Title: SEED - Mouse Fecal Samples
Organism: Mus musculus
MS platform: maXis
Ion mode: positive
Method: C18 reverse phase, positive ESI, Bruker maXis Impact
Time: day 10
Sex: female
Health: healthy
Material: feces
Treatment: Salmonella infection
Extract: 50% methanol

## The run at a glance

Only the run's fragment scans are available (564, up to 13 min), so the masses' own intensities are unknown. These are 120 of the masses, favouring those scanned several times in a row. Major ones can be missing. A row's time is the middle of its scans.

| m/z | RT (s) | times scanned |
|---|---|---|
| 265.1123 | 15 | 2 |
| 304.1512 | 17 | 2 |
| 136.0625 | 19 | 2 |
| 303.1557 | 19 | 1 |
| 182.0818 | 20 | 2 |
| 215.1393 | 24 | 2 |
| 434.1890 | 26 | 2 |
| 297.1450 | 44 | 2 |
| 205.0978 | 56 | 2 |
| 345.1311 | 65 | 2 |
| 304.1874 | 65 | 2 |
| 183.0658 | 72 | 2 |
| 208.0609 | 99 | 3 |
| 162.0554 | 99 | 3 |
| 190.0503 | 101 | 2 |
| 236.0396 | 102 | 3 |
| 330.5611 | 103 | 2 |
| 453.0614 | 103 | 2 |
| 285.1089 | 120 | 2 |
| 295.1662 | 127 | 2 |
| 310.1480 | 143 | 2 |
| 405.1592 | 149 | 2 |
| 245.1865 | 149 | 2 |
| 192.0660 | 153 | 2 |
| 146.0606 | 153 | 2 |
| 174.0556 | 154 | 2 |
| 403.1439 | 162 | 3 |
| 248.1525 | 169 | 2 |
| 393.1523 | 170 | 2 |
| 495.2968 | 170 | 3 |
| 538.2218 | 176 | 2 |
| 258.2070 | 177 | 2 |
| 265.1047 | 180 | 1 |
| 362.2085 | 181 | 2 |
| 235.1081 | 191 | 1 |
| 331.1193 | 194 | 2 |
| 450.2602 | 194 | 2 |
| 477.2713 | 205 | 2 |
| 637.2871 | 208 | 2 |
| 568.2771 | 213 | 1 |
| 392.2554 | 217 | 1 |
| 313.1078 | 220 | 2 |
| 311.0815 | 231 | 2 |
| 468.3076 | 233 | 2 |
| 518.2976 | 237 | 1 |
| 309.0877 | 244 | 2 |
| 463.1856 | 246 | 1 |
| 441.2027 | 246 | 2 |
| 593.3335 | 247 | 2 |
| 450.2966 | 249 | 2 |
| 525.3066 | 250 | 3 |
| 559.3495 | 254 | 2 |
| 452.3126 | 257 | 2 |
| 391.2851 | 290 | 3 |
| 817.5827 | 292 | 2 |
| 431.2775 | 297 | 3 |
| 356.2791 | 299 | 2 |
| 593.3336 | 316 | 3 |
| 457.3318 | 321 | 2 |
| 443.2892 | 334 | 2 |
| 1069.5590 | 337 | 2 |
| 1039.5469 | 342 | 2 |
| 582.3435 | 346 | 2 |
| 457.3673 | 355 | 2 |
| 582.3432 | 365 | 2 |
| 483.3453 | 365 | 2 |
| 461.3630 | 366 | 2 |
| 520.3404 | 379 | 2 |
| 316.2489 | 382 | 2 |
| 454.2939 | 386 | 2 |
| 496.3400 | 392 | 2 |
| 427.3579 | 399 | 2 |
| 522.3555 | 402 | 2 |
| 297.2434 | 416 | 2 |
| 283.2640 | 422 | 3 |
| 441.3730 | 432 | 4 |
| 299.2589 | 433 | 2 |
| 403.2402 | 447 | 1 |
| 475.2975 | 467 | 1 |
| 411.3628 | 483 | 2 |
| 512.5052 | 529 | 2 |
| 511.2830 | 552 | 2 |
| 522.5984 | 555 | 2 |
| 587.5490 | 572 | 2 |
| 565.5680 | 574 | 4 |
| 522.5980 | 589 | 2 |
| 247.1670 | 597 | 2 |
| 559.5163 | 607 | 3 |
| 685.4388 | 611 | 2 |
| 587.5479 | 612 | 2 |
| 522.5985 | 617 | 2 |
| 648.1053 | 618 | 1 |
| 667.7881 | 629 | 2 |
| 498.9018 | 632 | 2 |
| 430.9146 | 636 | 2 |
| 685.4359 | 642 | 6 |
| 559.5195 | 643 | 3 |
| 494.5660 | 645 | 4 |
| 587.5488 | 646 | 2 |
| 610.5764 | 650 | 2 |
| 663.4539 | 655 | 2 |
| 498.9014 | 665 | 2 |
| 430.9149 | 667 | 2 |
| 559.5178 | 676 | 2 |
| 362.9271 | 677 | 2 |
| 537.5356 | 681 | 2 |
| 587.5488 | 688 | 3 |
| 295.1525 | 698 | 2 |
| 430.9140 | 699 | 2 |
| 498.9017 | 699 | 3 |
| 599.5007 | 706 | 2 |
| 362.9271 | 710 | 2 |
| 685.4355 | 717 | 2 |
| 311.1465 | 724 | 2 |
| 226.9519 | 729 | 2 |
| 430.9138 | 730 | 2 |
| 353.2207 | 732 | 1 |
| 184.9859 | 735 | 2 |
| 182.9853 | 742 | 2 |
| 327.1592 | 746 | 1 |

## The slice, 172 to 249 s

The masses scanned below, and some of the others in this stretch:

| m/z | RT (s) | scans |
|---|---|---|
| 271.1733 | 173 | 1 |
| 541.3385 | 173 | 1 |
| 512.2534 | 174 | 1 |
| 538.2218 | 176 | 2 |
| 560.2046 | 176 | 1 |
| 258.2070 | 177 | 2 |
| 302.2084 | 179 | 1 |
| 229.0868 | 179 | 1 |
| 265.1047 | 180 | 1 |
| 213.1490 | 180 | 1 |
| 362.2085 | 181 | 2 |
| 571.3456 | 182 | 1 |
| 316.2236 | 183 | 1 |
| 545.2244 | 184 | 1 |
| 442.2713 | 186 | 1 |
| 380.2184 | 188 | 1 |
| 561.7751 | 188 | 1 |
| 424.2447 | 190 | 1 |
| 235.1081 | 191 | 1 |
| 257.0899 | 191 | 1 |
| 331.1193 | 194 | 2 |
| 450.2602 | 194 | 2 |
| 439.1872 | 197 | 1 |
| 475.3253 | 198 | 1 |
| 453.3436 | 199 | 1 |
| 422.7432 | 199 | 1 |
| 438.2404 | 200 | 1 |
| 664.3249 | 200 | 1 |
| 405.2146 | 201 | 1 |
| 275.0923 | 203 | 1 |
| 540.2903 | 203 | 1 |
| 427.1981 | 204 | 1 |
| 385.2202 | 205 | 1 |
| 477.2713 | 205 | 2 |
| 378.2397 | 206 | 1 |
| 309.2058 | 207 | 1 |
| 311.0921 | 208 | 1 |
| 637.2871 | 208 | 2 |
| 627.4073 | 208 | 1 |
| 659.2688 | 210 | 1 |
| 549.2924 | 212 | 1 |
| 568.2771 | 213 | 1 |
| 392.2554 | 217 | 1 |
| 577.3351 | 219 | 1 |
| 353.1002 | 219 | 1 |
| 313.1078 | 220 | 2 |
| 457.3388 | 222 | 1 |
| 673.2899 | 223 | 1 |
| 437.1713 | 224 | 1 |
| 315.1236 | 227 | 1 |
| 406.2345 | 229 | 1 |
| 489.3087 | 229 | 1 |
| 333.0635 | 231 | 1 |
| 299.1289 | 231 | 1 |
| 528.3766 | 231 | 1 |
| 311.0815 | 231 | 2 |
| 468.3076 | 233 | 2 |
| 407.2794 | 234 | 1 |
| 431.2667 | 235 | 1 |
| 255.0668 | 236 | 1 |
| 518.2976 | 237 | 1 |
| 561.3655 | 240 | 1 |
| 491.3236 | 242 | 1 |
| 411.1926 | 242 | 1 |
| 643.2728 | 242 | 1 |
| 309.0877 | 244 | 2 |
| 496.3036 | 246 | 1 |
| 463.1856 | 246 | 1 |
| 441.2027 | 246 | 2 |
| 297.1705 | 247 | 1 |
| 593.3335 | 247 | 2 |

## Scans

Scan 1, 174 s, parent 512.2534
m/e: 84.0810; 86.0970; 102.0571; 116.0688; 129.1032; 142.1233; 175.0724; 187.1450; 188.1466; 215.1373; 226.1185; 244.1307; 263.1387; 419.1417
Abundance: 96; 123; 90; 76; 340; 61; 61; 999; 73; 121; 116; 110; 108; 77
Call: Fragments with one fitting formula: 142.1233 C8H16NO+, 129.1032 C6H13N2O+, 86.0970 C5H12N+, 84.0810 C5H10N+.

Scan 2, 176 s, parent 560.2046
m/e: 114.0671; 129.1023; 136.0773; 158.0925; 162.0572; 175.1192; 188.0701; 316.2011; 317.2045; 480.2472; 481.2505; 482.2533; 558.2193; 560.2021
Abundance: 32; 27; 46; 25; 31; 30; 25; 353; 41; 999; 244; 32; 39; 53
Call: Ion C25H35N3NaO8S+, likely [M+Na]+ of C25H35N3O8S; structure open. This ion alone may not settle the call. Confidence 0.80.
Annotated peaks:
- 316.2011: C16H27N3NaO2+
- 480.2472: C25H35N3NaO5+
- 560.2021: C25H35N3NaO8S+ precursor

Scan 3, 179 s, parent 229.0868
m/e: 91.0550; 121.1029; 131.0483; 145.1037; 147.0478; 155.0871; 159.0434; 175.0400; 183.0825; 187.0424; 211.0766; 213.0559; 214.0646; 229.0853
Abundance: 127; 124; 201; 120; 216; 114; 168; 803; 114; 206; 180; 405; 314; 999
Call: Mass differences fit H2O to 211.0766, CH2O2 to 183.0825, C2H2O3 to 155.0871. Fragments with one fitting formula: 91.0550 C7H7+. Often a marker: 91.0550 (benzyl or tropylium); isomers are possible.

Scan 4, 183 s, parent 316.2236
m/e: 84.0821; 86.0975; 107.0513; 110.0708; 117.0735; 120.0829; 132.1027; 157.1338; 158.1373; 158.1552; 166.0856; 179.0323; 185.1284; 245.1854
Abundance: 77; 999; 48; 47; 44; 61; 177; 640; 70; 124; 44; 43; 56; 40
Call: Tentative composition C15H30N3O4+. This scan alone may not settle the call. Confidence 0.81.
Annotated peaks:
- 86.0975: C5H12N+
- 110.0708: C5H8N3+
- 132.1027: C6H14NO2+
- 157.1338: C8H17N2O+
- 158.1552: C9H20NO+
- 185.1284: C9H17N2O2+

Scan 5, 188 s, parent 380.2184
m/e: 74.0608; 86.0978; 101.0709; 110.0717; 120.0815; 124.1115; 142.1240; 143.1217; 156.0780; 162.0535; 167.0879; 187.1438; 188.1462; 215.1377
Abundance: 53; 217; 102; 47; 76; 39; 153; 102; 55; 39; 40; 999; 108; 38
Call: [M+H]+ of C19H29N3O5; a weak lead is Thr-Ile-Phe, CCC(C)C(NC(=O)C(N)C(C)O)C(=O)NC(Cc1ccccc1)C(=O)O or something close to it. This scan alone may not settle the call. Confidence 0.52.
Possible structures for C19H29N3O5 [M+H]+ (probability):
- 7% Thr-Ile-Phe, CCC(C)C(NC(=O)C(N)C(C)O)C(=O)NC(Cc1ccccc1)C(=O)O
- 4% Ile-Thr-Phe, CCC(C)C(N)C(=O)NC(C(=O)NC(Cc1ccccc1)C(=O)O)C(C)O
- 4% Leu-Thr-Phe, CC(C)CC(N)C(=O)NC(C(=O)NC(Cc1ccccc1)C(=O)O)C(C)O
- 3% Thr-Leu-Phe, CC(C)CC(NC(=O)C(N)C(C)O)C(=O)NC(Cc1ccccc1)C(=O)O
- 82% other
Annotated peaks:
- 74.0608: C3H8NO+
- 86.0978: C5H12N+
- 101.0709: C4H9N2O+
- 110.0717: C5H8N3+
- 120.0815: C8H10N+
- 142.1240: C8H16NO+
- 156.0780: C6H10N3O2+
- 187.1438: C9H19N2O2+

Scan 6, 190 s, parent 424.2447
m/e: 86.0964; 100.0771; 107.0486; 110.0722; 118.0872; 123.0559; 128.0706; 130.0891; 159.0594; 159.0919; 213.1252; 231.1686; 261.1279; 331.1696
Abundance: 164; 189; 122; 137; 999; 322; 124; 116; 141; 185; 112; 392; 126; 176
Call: Fragments with one fitting formula: 159.0919 C10H11N2+, 123.0559 C6H7N2O+, 118.0872 C5H12NO2+, 86.0964 C5H12N+. Often a marker: 159.0919 (tryptophan immonium), 86.0964 (leucine or isoleucine immonium); isomers are possible.

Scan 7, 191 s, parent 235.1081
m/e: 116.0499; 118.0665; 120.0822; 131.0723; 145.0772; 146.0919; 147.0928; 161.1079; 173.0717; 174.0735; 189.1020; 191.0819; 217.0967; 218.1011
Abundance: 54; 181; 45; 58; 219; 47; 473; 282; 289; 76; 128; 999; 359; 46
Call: Tentatively 4-(2-hydroxyethyl)-6,7-dimethyl-1H-quinoxaline-2,3-dione, Cc1cc2[nH]c(=O)c(=O)n(CCO)c2cc1C (C12H14N2O3, [M+H]+). Confidence 0.58.
Possible structures for C12H14N2O3 [M+H]+ (probability):
- 58% 4-(2-hydroxyethyl)-6,7-dimethyl-1H-quinoxaline-2,3-dione, Cc1cc2[nH]c(=O)c(=O)n(CCO)c2cc1C
- 42% other
Annotated peaks:
- 116.0499: C8H6N+
- 118.0665: C8H8N+
- 120.0822: C8H10N+
- 145.0772: C9H9N2+
- 147.0928: C9H11N2+
- 161.1079: C10H13N2+
- 173.0717: C10H9N2O+
- 191.0819: C10H11N2O2+

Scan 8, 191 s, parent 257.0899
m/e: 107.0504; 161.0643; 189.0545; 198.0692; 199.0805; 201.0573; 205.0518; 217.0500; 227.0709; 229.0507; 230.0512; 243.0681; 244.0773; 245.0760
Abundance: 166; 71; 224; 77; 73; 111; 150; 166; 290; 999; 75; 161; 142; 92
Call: Appears at about the same time as scan 7, and the two masses fit one molecule, C12H14N2O3, as [M+H]+ there and [M+Na]+ here. The ion is then C12H14N2NaO3+.

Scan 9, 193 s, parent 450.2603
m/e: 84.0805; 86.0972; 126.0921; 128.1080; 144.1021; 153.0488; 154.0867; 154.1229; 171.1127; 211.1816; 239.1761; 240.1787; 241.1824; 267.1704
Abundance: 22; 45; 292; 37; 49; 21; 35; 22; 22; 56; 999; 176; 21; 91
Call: Tentative composition C23H36N3O6+. Confidence 0.63.
Annotated peaks:
- 86.0972: C5H12N+
- 126.0921: C7H12NO+
- 144.1021: C7H14NO2+
- 211.1816: C12H23N2O+
- 239.1761: C13H23N2O2+
- 267.1704: C14H23N2O3+

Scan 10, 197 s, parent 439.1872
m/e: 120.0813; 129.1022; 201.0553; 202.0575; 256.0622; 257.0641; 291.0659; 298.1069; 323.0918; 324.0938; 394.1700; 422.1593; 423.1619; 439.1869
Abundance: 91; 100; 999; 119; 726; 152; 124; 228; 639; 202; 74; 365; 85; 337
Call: Ion C24H27N2O6+, likely [M+H]+ of C24H26N2O6; structure open. Confidence 0.84.
Annotated peaks:
- 120.0813: C8H10N+
- 129.1022: C6H13N2O+
- 201.0553: C12H9O3+
- 256.0622: C14H10NO4+
- 291.0659: C18H11O4+
- 323.0918: C19H15O5+
- 439.1869: C24H27N2O6+ precursor

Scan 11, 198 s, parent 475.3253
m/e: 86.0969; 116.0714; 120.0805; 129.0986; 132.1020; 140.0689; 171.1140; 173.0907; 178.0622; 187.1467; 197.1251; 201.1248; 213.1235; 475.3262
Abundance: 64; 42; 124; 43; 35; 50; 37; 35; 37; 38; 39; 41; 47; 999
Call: Tentative composition C24H44N4NaO4+. This ion alone may not settle the call. Confidence 0.53.
Annotated peaks:
- 86.0969: C5H12N+
- 116.0714: C5H10NO2+
- 120.0805: C8H10N+
- 132.1020: C6H14NO2+
- 140.0689: C5H11NNaO2+
- 171.1140: C8H15N2O2+
- 173.0907: C5H14N2NaO3+
- 178.0622: C8H8N3O2+
- 197.1251: C5H17N4O4+
- 213.1235: C10H17N2O3+
- 475.3262: C24H44N4NaO4+ precursor

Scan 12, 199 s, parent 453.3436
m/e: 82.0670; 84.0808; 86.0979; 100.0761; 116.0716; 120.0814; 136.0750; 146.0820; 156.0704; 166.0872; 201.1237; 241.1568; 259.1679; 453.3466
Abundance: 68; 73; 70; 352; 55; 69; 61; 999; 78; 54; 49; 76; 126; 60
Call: Ion C24H45N4O4+, likely [M+H]+ of C24H44N4O4; structure open. This scan alone may not settle the call. Confidence 0.76.
Possible structures for C24H44N4O4 [M+H]+ (probability):
- 32% O=C1CCCCCNC(=O)CCCCCNC(=O)CCCCCNC(=O)CCCCCN1
- 68% other
Annotated peaks:
- 84.0808: C5H10N+
- 100.0761: C5H10NO+
- 116.0716: C5H10NO2+
- 120.0814: C8H10N+
- 146.0820: C6H12NO3+
- 166.0872: C9H12NO2+
- 201.1237: C9H17N2O3+
- 241.1568: C12H21N2O3+
- 453.3466: C24H45N4O4+ precursor

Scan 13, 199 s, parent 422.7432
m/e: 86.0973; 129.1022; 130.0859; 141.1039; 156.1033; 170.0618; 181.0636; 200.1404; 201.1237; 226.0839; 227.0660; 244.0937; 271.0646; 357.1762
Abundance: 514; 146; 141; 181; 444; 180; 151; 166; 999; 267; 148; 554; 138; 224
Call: Fragments with one fitting formula: 86.0973 C5H12N+. Often a marker: 86.0973 (leucine or isoleucine immonium); isomers are possible.

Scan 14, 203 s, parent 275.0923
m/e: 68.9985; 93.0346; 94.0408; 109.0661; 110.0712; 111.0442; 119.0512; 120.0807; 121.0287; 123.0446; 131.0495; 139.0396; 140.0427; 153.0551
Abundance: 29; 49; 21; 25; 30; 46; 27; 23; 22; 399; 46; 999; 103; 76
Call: Ion C15H15O5+, likely [M+H]+ of C15H14O5; structure open. Confidence 0.89.
Possible structures for C15H14O5 [M+H]+ (probability):
- 13% Luteoliflavan, Oc1cc(O)c2c(c1)OC(c1ccc(O)c(O)c1)CC2
- 3% Afzelechin, Oc1ccc(C2Oc3cc(O)cc(O)c3CC2O)cc1
- 84% other
Annotated peaks:
- 93.0346: C6H5O+
- 111.0442: C6H7O2+
- 123.0446: C7H7O2+
- 131.0495: C9H7O+
- 139.0396: C7H7O3+
- 153.0551: C8H9O3+

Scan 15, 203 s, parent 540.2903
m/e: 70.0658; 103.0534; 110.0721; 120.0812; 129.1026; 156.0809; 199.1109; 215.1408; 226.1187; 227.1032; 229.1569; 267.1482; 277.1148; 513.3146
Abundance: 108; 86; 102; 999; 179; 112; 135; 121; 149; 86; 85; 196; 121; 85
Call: Fragments with one fitting formula: 156.0809 C11H10N+, 120.0812 C8H10N+, 70.0658 C4H8N+. Often a marker: 120.0812 (phenylalanine immonium); isomers are possible.

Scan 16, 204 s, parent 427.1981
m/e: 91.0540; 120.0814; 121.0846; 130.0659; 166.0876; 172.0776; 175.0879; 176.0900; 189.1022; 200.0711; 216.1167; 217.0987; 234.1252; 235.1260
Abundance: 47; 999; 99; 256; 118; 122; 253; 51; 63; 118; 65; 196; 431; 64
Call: [M+H]+ of C22H26N4O5; probably Asn-Phe-Phe, NC(=O)CC(N)C(=O)NC(Cc1ccccc1)C(=O)NC(Cc1ccccc1)C(=O)O or a near isomer. Confidence 0.75. Likely class: Polypeptides.
Annotated peaks:
- 91.0540: C7H7+
- 120.0814: C8H10N+
- 130.0659: C9H8N+
- 166.0876: C9H12NO2+
- 175.0879: C10H11N2O+
- 189.1022: C11H13N2O+
- 200.0711: C12H10NO2+
- 217.0987: C12H13N2O2+
- 234.1252: C12H16N3O2+

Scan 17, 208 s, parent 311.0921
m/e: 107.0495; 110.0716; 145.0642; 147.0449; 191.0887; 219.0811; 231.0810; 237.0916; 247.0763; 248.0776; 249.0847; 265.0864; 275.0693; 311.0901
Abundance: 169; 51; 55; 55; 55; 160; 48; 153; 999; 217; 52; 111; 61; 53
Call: Ion C18H15O5+, likely [M+H]+ of C18H14O5; structure open. Confidence 0.86.
Annotated peaks:
- 107.0495: C7H7O+
- 147.0449: C9H7O2+
- 219.0811: C16H11O+
- 231.0810: C17H11O+
- 237.0916: C16H13O2+
- 247.0763: C17H11O2+
- 265.0864: C17H13O3+
- 311.0901: C18H15O5+ precursor

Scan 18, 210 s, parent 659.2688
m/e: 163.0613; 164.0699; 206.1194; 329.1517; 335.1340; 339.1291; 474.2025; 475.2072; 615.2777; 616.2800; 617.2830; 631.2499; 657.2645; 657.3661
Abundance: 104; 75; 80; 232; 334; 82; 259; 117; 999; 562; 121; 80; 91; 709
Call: Composition C33H40N4NaO9+; not identified further. This ion alone may not settle the call.

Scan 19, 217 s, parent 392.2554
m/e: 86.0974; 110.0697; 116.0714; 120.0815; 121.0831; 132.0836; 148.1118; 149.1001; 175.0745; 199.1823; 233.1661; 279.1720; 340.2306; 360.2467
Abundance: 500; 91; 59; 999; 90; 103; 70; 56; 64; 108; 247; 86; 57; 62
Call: Ion C21H34N3O4+, likely [M+H]+ of C21H33N3O4; structure open. This scan alone may not settle the call. Confidence 0.70.
Possible structures for C21H33N3O4 [M+H]+ (probability):
- 11% Leu-Phe-Leu, CC(C)CC(N)C(=O)NC(Cc1ccccc1)C(=O)NC(CC(C)C)C(=O)O
- 8% Leu-Leu-Phe, CC(C)CC(N)C(=O)NC(CC(C)C)C(=O)NC(Cc1ccccc1)C(=O)O
- 4% Ile-Phe-Leu, CCC(C)C(N)C(=O)NC(Cc1ccccc1)C(=O)NC(CC(C)C)C(=O)O
- 4% Ile-Phe-Ile, CCC(C)C(N)C(=O)NC(Cc1ccccc1)C(=O)NC(C(=O)O)C(C)CC
- 4% Leu-Phe-Ile, CCC(C)C(NC(=O)C(Cc1ccccc1)NC(=O)C(N)CC(C)C)C(=O)O
- 69% other
Annotated peaks:
- 86.0974: C5H12N+
- 116.0714: C5H10NO2+
- 120.0815: C8H10N+
- 148.1118: C10H14N+
- 233.1661: C14H21N2O+
- 279.1720: C15H23N2O3+

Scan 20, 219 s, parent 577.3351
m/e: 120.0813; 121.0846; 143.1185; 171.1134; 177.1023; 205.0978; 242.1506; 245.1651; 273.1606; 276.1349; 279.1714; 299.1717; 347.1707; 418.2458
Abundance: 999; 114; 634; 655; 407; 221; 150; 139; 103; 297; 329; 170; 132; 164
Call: Ion C28H45N6O7+, likely [M+H]+ of C28H44N6O7; structure open. Confidence 0.85.
Annotated peaks:
- 120.0813: C8H10N+
- 143.1185: C7H15N2O+
- 171.1134: C8H15N2O2+
- 177.1023: C10H13N2O+
- 205.0978: C11H13N2O2+
- 242.1506: C11H20N3O3+
- 245.1651: C15H21N2O+
- 273.1606: C16H21N2O2+
- 276.1349: C14H18N3O3+
- 279.1714: C15H23N2O3+
- 299.1717: C13H23N4O4+
- 347.1707: C14H25N3O7+•
- 418.2458: C21H32N5O4+

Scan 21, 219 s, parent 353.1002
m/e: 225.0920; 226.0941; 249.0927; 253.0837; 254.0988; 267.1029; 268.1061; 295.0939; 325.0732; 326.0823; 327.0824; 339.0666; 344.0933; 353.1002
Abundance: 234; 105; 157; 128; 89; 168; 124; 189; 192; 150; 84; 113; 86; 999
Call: Tentative composition C18H18NaO6+.

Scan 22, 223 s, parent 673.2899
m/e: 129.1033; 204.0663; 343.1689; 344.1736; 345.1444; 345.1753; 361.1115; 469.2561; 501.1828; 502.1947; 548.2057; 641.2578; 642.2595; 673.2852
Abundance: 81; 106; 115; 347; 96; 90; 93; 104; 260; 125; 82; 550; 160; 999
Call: Fragments with one fitting formula: 129.1033 C6H13N2O+.

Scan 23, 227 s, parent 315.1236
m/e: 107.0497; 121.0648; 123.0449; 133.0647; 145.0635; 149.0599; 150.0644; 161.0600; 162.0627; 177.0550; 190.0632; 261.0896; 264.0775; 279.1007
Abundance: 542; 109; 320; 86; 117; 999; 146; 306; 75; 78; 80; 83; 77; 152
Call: Ion C18H19O5+, likely [M+H]+ of C18H18O5; structure open. Confidence 0.96. Likely class: Furanoid lignans.
Possible structures for C18H18O5 [M+H]+ (probability):
- 23% 4-Hydroxyenterolactone, O=C1OCC(Cc2cccc(O)c2)C1Cc1ccc(O)c(O)c1
- 20% 4'-Hydroxyenterolactone, O=C1OCC(Cc2ccc(O)c(O)c2)C1Cc1cccc(O)c1
- 6% 5-Hydroxyenterolactone, O=C1OCC(Cc2cccc(O)c2)C1Cc1cc(O)cc(O)c1
- 5% 2'-Hydroxyenterolactone, O=C1OCC(Cc2cccc(O)c2O)C1Cc1cccc(O)c1
- 46% other
Annotated peaks:
- 107.0497: C7H7O+
- 121.0648: C8H9O+
- 123.0449: C7H7O2+
- 133.0647: C9H9O+
- 149.0599: C9H9O2+
- 161.0600: C10H9O2+
- 177.0550: C10H9O3+

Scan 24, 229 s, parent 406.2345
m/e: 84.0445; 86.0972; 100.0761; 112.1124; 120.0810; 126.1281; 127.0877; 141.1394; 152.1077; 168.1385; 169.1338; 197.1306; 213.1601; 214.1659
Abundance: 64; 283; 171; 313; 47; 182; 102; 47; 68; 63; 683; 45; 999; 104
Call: Ion C21H32N3O5+, likely [M+H]+ of C21H31N3O5; structure open. This scan alone may not settle the call. Confidence 0.89.
Annotated peaks:
- 84.0445: C4H6NO+
- 86.0972: C5H12N+
- 100.0761: C5H10NO+
- 112.1124: C7H14N+
- 120.0810: C8H10N+
- 126.1281: C8H16N+
- 127.0877: C6H11N2O+
- 141.1394: C8H17N2+
- 152.1077: C9H14NO+
- 168.1385: C10H18NO+
- 169.1338: C9H17N2O+
- 213.1601: C11H21N2O2+

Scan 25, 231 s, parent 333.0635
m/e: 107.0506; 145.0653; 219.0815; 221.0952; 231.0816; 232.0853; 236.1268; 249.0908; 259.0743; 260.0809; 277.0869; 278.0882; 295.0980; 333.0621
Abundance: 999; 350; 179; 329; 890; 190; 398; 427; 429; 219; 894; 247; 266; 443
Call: Composition C12H14N4NaO4S+; not identified further. This ion alone may not settle the call.

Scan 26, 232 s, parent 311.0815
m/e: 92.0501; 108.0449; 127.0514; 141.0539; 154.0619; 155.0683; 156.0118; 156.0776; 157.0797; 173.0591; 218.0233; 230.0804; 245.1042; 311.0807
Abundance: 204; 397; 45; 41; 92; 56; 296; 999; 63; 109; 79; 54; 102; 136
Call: Level 2: Sulfadimethoxine | C12H14N4O4S | [M+H]+ | COc1cc(NS(=O)(=O)c2ccc(N)cc2)nc(OC)n1 Alternative with the same formula: Sulfadoxine (COc1ncnc(NS(=O)(=O)c2ccc(N)cc2)c1OC).
Annotated peaks:
- 92.0501: C6H6N+
- 108.0449: C6H6NO+
- 127.0514: C5H7N2O2+
- 154.0619: C6H8N3O2+
- 156.0118: C6H6NO2S+
- 156.0776: C6H10N3O2+
- 173.0591: C9H7N3O+•
- 218.0233: C6H8N3O4S+
- 245.1042: C12H13N4O2+
- 311.0807: C12H15N4O4S+ precursor

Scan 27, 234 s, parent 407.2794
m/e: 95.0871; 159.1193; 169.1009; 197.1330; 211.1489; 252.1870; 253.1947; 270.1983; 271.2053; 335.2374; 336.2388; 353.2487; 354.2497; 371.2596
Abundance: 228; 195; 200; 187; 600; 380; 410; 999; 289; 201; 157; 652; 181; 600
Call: Ion C24H39O5+, likely [M+H]+ of C24H38O5; structure open. Confidence 0.73. Likely class: Steroids and steroid derivatives.
Annotated peaks:
- 169.1009: C13H13+
- 197.1330: C15H17+
- 211.1489: C16H19+
- 270.1983: C19H26O+•
- 335.2374: C24H31O+
- 353.2487: C24H33O2+
- 371.2596: C24H35O3+

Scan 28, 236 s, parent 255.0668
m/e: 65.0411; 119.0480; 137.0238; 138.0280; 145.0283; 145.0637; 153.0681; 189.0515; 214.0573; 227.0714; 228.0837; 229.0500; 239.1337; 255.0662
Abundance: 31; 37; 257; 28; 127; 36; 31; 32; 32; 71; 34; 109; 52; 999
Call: Tentative composition C15H11O4+. Confidence 0.76.
Possible structures for C15H10O4 [M+H]+ (probability):
- 8% 7,3'-Dihydroxyflavone, O=c1cc(-c2cccc(O)c2)oc2cc(O)ccc12
- 6% 6,4'-Dihydroxyflavone, O=c1cc(-c2ccc(O)cc2)oc2ccc(O)cc12
- 6% 7,4'-Dihydroxyflavone, O=c1cc(-c2ccc(O)cc2)oc2cc(O)ccc12
- 4% 7-hydroxy-4-(3-hydroxyphenyl)chromen-2-one, O=c1cc(-c2cccc(O)c2)c2ccc(O)cc2o1
- 76% other
Annotated peaks:
- 137.0238: C7H5O3+
- 145.0283: C9H5O2+
- 227.0714: C14H11O3+
- 229.0500: C13H9O4+
- 255.0662: C15H11O4+ precursor

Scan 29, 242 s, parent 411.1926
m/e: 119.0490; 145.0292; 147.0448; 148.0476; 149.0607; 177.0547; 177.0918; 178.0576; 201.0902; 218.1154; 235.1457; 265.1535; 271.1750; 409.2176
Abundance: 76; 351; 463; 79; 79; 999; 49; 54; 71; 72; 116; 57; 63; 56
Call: Likely COc1cc(C=CC(=O)NCCCCNC(=O)C=Cc2ccc(O)cc2)ccc1O (C23H26N2O5, [M+H]+). Confidence 0.71. Likely class: Cinnamic acids and derivatives.
Possible structures for C23H26N2O5 [M+H]+ (probability):
- 71% COc1cc(C=CC(=O)NCCCCNC(=O)C=Cc2ccc(O)cc2)ccc1O
- 4% Coumaroyl feruloylputrescine, COc1cc(C=CC(=O)N(CCCCN)C(=O)C=Cc2ccc(O)cc2)ccc1O
- 25% other
Annotated peaks:
- 119.0490: C8H7O+
- 145.0292: C9H5O2+
- 147.0448: C9H7O2+ coumaroyl acylium
- 149.0607: C9H9O2+
- 177.0547: C10H9O3+ feruloyl acylium
- 177.0918: C11H13O2+
- 235.1457: C13H19N2O2+

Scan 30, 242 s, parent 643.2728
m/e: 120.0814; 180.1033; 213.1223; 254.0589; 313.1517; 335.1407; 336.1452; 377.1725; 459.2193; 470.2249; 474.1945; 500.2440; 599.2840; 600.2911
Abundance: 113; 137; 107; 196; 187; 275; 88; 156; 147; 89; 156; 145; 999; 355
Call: Mass differences fit CO2 to 599.2840. Fragments with one fitting formula: 120.0814 C8H10N+.

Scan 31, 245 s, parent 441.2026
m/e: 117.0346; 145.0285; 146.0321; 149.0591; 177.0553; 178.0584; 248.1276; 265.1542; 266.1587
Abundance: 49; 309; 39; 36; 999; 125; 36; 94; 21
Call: Neutral formula C24H28N2O6 ([M+H]+); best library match Diferuloyl putrescine, SMILES COc1cc(C=CC(=O)NCCCCNC(=O)C=Cc2ccc(O)c(OC)c2)ccc1O. Belongs to Benzenoids > Phenols.
Annotated peaks:
- 117.0346: C8H5O+
- 145.0285: C9H5O2+
- 177.0553: C10H9O3+ feruloyl acylium

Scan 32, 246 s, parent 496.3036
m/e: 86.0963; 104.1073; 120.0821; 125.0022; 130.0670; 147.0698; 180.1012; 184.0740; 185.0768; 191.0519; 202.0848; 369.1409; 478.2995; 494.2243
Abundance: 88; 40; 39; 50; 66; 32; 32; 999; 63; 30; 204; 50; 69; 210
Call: Probably PC 15:0, C23H46NO8P, as [M+H]+. This scan alone may not settle the call. Confidence 0.87.
Annotated peaks:
- 86.0963: C5H12N+
- 184.0740: C5H15NO4P+
- 202.0848: C5H17NO5P+

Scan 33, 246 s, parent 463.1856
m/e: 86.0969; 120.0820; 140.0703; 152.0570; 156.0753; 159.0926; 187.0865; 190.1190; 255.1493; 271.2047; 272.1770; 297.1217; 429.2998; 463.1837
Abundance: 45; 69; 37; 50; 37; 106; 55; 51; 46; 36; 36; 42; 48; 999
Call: Comes out with scan 31, and the two masses fit one molecule, C24H28N2O6, as [M+H]+ there and [M+Na]+ here. Likely Diferuloyl putrescine, COc1cc(C=CC(=O)NCCCCNC(=O)C=Cc2ccc(O)c(OC)c2)ccc1O (C24H28N2O6, [M+Na]+). Confidence 0.89. Likely class: Cinnamic acids and derivatives. This ion alone may not settle the call.
Annotated peaks:
- 86.0969: C5H12N+
- 120.0820: C8H10N+
- 140.0703: C7H10NO2+
- 159.0926: C10H11N2+
- 187.0865: C11H11N2O+
- 255.1493: C16H19N2O+
- 297.1217: C15H18N2NaO3+
- 463.1837: C24H28N2NaO6+ precursor

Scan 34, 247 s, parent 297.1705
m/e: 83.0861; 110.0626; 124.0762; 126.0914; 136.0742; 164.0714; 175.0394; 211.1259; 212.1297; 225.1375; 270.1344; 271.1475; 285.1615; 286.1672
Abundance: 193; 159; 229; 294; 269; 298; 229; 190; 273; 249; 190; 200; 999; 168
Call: Fragments with one fitting formula: 124.0762 C7H10NO+, 83.0861 C6H11+.

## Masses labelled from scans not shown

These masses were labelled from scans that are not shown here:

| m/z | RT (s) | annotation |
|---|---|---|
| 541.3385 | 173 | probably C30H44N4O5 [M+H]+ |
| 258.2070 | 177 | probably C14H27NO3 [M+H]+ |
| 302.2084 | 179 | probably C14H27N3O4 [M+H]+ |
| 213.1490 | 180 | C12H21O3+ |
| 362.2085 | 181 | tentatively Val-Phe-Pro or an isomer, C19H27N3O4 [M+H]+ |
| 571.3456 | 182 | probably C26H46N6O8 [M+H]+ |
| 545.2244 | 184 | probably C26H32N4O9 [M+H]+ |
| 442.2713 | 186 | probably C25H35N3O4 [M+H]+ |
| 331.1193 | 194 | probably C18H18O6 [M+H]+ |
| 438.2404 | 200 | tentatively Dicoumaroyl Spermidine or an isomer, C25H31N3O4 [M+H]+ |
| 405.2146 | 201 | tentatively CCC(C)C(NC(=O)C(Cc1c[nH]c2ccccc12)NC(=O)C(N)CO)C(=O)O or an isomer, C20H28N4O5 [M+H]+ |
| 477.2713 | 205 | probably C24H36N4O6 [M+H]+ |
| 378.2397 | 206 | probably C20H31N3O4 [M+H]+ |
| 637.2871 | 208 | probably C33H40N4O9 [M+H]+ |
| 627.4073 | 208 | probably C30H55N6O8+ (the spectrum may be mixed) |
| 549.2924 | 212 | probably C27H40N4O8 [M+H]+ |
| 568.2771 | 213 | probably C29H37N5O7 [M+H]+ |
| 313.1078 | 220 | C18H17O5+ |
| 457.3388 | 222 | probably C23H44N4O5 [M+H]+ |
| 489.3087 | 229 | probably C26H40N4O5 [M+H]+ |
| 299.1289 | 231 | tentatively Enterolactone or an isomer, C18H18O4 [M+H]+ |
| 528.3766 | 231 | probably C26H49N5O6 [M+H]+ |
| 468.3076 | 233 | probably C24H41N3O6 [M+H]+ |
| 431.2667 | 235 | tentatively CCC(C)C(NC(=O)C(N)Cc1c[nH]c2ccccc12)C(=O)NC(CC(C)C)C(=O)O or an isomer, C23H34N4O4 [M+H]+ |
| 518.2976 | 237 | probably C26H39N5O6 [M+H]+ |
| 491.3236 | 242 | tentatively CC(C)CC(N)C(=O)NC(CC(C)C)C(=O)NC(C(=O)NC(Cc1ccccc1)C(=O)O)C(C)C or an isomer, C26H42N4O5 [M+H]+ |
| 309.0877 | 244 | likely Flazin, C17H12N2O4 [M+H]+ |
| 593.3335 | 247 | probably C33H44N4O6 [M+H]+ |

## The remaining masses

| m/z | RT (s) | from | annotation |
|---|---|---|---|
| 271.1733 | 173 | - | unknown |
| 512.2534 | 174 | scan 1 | unknown |
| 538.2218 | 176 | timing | probably [M+H]+ of the molecule that gives 560.2046 (C25H35N3O8S) |
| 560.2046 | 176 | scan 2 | probably C25H35N3O8S [M+Na]+ |
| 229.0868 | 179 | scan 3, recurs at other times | unknown (perhaps background, or a peak's tail) |
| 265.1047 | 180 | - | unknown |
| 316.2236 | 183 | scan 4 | tentatively C15H30N3O4+ |
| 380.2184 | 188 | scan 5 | tentatively Thr-Ile-Phe or an isomer, C19H29N3O5 [M+H]+ |
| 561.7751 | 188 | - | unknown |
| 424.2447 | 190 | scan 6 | unknown |
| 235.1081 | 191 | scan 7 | tentatively 4-(2-hydroxyethyl)-6,7-dimethyl-1H-quinoxaline-2,3-dione, C12H14N2O3 [M+H]+ |
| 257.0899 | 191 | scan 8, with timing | probably [M+Na]+ of the molecule that gives 235.1081 (C12H14N2O3) |
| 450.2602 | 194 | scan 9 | tentatively C23H36N3O6+ |
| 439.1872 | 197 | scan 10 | probably C24H26N2O6 [M+H]+ |
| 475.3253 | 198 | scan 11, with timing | probably [M+Na]+ of the molecule that gives 453.3436 (C24H44N4O4) |
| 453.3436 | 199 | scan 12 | probably C24H44N4O4 [M+H]+ |
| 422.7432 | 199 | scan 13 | unknown |
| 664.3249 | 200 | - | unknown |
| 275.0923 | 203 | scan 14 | probably C15H14O5 [M+H]+ |
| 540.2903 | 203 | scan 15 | unknown |
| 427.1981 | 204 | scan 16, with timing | likely Asn-Phe-Phe or an isomer, C22H26N4O5 [M+H]+, though it may just be [M+Na]+ of the molecule that gives 405.2146 (C20H28N4O5) |
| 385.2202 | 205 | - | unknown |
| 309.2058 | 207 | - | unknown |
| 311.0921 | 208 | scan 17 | probably C18H14O5 [M+H]+ |
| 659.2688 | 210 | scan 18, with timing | probably [M+Na]+ of the molecule that gives 637.2871 (C33H40N4O9) |
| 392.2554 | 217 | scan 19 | probably C21H33N3O4 [M+H]+ |
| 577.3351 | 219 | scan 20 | probably C28H44N6O7 [M+H]+ |
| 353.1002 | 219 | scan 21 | tentatively C18H18NaO6+ |
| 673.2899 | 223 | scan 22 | unknown |
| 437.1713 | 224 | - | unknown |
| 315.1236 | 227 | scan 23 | probably C18H18O5 [M+H]+ |
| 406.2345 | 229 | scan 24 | probably C21H31N3O5 [M+H]+ |
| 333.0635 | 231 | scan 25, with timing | probably [M+Na]+ of the molecule that gives 311.0815 (putatively Sulfadimethoxine or an isomer), often an added standard |
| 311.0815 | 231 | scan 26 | putatively Sulfadimethoxine or an isomer, C12H14N4O4S [M+H]+, often an added standard |
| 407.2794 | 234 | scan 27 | probably C24H38O5 [M+H]+ |
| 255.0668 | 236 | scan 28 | tentatively C15H11O4+ |
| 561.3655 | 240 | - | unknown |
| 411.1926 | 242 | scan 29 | likely COc1cc(C=CC(=O)NCCCCNC(=O)C=Cc2ccc(O)cc2)ccc1O, C23H26N2O5 [M+H]+ |
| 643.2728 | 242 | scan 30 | unknown |
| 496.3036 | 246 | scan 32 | likely PC 15:0, C23H46NO8P [M+H]+ |
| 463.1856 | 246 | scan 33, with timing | probably [M+Na]+ of the molecule that gives 441.2027 (putatively Diferuloyl putrescine) |
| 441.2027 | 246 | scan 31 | putatively Diferuloyl putrescine, C24H28N2O6 [M+H]+ |
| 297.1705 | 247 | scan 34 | unknown |

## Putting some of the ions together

- At 176 s, 2 masses probably come from one molecule, C25H35N3O8S: 560.2046 [M+Na]+ and 538.2218 [M+H]+.
- At 191 s, 2 masses probably come from one molecule, tentatively 4-(2-hydroxyethyl)-6,7-dimethyl-1H-quinoxaline-2,3-dione (C12H14N2O3): 235.1081 [M+H]+ and 257.0899 [M+Na]+.
- At 199 s, 2 masses probably come from one molecule, C24H44N4O4: 453.3436 [M+H]+ and 475.3253 [M+Na]+.
- At 208 s, 2 masses probably come from one molecule, C33H40N4O9: 637.2871 [M+H]+ and 659.2688 [M+Na]+.
- At 231 s, 2 masses probably come from one molecule, putatively Sulfadimethoxine or an isomer (C12H14N4O4S), often an added standard: 311.0815 [M+H]+ and 333.0635 [M+Na]+.
- At 246 s, 2 masses probably come from one molecule, putatively Diferuloyl putrescine (C24H28N2O6): 441.2027 [M+H]+ and 463.1856 [M+Na]+.